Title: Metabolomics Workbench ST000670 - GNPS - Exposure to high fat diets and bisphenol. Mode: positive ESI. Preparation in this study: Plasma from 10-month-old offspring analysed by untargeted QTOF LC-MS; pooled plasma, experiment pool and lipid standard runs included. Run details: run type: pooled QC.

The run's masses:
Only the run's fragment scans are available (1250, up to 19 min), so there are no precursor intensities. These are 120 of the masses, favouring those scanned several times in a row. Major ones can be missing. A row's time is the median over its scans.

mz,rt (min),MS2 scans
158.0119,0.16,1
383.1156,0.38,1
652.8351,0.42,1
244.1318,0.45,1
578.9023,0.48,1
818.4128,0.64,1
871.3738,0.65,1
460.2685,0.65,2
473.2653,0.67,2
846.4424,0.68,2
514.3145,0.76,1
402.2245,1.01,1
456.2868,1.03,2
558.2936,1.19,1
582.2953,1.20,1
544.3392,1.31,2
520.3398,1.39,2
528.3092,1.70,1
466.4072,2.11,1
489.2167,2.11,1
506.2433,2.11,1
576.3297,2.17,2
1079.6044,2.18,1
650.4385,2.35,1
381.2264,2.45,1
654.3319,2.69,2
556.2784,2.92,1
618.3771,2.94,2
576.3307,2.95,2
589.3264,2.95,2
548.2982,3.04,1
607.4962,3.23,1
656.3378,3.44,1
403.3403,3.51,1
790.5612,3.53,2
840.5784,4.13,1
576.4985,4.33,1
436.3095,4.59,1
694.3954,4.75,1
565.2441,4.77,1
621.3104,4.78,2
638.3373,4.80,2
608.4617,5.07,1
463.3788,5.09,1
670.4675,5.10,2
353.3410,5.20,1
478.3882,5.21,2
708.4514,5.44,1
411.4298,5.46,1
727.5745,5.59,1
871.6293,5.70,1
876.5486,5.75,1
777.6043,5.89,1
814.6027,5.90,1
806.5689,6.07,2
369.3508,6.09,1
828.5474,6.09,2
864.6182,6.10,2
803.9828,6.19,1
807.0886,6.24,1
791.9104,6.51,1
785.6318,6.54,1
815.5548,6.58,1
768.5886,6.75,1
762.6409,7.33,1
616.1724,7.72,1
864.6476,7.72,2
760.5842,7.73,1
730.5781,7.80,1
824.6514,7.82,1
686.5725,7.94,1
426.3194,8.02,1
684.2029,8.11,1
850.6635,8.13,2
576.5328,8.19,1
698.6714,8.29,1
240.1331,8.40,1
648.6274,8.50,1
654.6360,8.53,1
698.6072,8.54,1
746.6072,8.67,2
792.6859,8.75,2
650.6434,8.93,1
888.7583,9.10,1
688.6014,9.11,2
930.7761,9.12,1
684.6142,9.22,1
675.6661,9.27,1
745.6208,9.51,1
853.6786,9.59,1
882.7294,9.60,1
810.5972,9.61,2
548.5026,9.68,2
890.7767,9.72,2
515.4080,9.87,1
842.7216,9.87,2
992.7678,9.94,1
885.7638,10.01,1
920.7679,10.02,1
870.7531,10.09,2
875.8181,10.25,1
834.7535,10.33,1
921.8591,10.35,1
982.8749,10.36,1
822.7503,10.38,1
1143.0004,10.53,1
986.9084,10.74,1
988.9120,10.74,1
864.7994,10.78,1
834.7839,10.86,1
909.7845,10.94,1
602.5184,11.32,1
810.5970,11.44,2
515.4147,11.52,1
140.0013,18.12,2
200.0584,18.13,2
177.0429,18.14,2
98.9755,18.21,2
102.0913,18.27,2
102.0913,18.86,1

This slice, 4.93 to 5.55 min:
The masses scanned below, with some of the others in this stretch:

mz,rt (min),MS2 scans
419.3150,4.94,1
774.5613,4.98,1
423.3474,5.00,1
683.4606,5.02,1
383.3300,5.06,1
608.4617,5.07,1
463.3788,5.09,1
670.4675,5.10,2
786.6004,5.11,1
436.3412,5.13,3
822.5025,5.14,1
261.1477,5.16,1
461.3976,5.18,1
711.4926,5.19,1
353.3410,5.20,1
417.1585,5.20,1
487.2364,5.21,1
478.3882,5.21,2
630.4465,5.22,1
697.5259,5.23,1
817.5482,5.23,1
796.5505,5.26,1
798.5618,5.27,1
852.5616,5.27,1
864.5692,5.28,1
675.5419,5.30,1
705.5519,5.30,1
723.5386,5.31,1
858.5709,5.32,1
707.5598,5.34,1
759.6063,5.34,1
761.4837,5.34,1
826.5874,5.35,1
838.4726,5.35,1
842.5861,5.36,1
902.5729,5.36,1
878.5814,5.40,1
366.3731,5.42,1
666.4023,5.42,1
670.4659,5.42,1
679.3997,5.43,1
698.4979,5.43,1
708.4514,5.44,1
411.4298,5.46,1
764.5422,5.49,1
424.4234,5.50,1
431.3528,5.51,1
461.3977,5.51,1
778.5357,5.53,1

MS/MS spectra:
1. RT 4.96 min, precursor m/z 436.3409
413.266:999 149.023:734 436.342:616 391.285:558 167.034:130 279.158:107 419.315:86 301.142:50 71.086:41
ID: Neutral losses: C2H7N to 391.285. Ion C26H46NO4+, likely [M+NH4]+ of C26H42O4; structure open. A better scan would help confirm this. Confidence 0.88.

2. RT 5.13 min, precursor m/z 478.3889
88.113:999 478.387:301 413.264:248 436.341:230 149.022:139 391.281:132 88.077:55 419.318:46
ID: Neutral losses: C3H6 to 436.341. Ion formula probably C29H52NO4+. A better scan would help confirm this. Confidence 0.82.

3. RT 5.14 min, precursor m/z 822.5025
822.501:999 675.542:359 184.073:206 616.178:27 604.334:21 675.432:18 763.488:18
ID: Lipid: PC 40:12 (C48H72NO8P, [M+H]+).

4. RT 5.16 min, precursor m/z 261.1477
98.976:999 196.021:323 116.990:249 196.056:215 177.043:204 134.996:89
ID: Ion formula probably C16H21O3+. This ion alone may not settle the call.

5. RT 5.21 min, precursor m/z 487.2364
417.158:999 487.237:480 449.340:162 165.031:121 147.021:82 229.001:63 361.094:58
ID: Peaks explained: 417.158 C19H31O6P2+, 147.021 C5H8O3P+. Ion C24H41O6P2+, likely [M+H]+ of C24H40O6P2; structure open. Confidence 0.76.
Ranked candidates for C24H40O6P2 [M+H]+: CC(C)(C)COP1OCC2(CO1)COP(Oc1ccc(C(C)(C)C)cc1C(C)(C)C)OC2 (in silico) 0.20; not listed 0.80

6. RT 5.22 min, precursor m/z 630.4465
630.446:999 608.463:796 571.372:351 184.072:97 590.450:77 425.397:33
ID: Neutral losses: C3H9N to 571.372. Ion formula probably C32H66NNaO7P+.

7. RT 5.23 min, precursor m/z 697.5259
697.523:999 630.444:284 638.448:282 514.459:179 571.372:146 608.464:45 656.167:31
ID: Assigned product ions: 638.448 C34H66NNaO6P+, 514.459 C32H61NNaO2+. Ion formula C37H75N2NaO6P+; adduct and structure open. Confidence 0.96. Class: Sphingolipids.

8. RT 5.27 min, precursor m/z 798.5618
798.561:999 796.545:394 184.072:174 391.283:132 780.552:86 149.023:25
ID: Neutral losses: H2O to 780.552. Ion formula probably C44H81NO9P+.

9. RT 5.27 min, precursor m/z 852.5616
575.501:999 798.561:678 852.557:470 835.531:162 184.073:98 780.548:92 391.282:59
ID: PI 34:2, C43H79O13P, [M+NH4]+; phosphatidylinositol by its class-specific fragments. Sum composition; the individual chains are not resolved.

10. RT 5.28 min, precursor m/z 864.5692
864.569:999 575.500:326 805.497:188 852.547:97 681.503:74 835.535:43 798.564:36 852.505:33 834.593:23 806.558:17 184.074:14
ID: Neutral losses: C3H9N to 805.497. Assigned ions: 805.497 C43H75NaO10P+, 575.500 C35H68NaO4+. Probably PC 38:4;O2, C46H84NO10P, as [M+Na]+. Confidence 0.73.

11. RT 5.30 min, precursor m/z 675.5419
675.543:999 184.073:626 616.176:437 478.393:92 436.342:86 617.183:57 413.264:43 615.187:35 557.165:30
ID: [M+H]+ of SM 32:1;O2, C37H75N2O6P (rule-based lipid annotation).

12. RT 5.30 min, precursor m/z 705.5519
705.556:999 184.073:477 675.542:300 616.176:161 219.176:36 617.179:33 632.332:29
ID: Neutral losses: CH2O to 675.542. Ion formula probably C38H78N2O7P+. Confidence 0.83.

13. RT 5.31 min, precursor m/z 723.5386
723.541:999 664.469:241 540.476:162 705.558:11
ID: Ion C39H77N2NaO6P+, likely [M+Na]+ of C39H77N2O6P; structure open. Confidence 0.84. Class: Sphingolipids.

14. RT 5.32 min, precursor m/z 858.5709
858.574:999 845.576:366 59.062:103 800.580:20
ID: Ion formula probably C50H76N5O7+. This ion alone may not settle the call.

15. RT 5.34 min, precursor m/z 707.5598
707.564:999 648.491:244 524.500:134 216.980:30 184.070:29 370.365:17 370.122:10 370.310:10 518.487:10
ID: Ion formula probably C38H78N2O7P+. The selected precursor is its M+2 isotope peak.

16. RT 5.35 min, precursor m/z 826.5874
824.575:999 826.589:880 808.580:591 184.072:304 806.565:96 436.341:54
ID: Neutral losses: H2O to 808.580. A weak lead: PC 38:5;O, C46H82NO9P, [M+H]+. The selected precursor is its M+2 isotope peak. Confidence 0.53.

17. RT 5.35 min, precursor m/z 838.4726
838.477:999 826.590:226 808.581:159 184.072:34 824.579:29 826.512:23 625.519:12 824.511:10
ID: Ion formula probably C48H69KN3O7+. This ion alone may not settle the call.

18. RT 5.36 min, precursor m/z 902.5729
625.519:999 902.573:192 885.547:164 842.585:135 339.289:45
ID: Ion C47H85NO13P+, likely [M+NH4]+ of C47H81O13P; structure open. Confidence 1.00. Class: Glycerophospholipids.

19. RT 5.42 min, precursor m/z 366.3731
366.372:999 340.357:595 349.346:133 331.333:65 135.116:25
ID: Neutral losses: NH3 to 349.346. A weak lead: FA 24:1 amide, C24H47NO, [M+H]+. Confidence 0.60.

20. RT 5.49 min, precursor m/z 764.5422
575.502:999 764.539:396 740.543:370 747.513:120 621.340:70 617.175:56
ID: Peaks explained: 747.513 C40H76O10P+, 575.502 C37H67O4+. Ion formula C40H79NO10P+; adduct and structure open. Confidence 0.94.

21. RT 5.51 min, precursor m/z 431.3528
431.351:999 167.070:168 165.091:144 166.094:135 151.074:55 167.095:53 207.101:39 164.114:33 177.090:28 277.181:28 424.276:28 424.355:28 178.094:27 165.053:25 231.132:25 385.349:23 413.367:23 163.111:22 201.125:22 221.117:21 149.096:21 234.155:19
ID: Neutral losses: CH2O2 to 385.349. By mass alone: 149.096 C10H13O+. No formula scored well. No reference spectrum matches.

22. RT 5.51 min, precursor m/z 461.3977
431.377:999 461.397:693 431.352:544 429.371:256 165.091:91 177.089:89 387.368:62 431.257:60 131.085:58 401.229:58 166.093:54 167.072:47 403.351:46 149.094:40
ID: Neutral losses: CH4O to 429.371. Ion formula C30H53O3+; adduct and structure open. A better scan would help confirm this.

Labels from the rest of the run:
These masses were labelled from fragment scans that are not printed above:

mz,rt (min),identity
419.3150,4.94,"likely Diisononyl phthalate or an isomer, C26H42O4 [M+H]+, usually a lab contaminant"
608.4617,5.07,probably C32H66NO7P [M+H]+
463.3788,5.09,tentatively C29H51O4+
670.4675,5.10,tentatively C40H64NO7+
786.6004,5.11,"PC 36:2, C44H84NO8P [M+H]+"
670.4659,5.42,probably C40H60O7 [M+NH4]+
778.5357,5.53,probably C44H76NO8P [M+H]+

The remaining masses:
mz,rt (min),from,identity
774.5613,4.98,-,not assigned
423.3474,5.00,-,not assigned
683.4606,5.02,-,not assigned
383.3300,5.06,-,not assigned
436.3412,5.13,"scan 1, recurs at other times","probably C26H42O4 [M+NH4]+ (perhaps background, or a peak's tail)"
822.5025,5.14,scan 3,"PC 40:12, C48H72NO8P [M+H]+"
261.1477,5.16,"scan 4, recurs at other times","tentatively C16H21O3+ (perhaps background, or a peak's tail)"
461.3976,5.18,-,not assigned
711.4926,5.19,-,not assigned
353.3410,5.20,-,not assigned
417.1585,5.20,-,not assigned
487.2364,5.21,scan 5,probably C24H40O6P2 [M+H]+
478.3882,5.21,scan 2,tentatively C29H52NO4+
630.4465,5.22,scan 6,tentatively C32H66NNaO7P+
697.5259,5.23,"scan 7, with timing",probably [M+Na]+ of the molecule that gives 675.5419 (SM 32:1;O2)
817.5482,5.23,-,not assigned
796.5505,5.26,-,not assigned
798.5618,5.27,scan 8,tentatively C44H81NO9P+
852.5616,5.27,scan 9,"PI 34:2, C43H79O13P [M+NH4]+"
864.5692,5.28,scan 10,"likely PC 38:4;O2, C46H84NO10P [M+Na]+"
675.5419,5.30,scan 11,"SM 32:1;O2, C37H75N2O6P [M+H]+"
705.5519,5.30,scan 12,tentatively C38H78N2O7P+
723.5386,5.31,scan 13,probably C39H77N2O6P [M+Na]+
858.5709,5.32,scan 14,tentatively C50H76N5O7+
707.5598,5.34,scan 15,perhaps an isotope peak of C38H78N2O7P+
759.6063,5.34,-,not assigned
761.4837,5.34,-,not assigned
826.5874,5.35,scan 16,perhaps an isotope peak of C46H83NO9P+
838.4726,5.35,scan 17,tentatively C48H69KN3O7+
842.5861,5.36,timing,probably [M+H]+ of the molecule that gives 864.5692 (likely PC 38:4;O2)
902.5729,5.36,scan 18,probably C47H81O13P [M+NH4]+
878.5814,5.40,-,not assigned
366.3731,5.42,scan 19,"tentatively FA 24:1 amide, C24H47NO [M+H]+, usually a lab contaminant"
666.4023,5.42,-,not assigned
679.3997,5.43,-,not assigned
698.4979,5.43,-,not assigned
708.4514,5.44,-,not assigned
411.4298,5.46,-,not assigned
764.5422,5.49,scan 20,C40H79NO10P+
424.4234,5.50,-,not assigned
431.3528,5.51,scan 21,not assigned
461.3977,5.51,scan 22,probably C30H53O3+

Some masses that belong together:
- At 5.28 min, 2 masses probably come from one molecule, likely PC 38:4;O2 (C46H84NO10P): 864.5692 [M+Na]+ and 842.5861 [M+H]+.
- At 5.30 min, 2 masses probably come from one molecule, SM 32:1;O2 (C37H75N2O6P): 675.5419 [M+H]+ and 697.5259 [M+Na]+.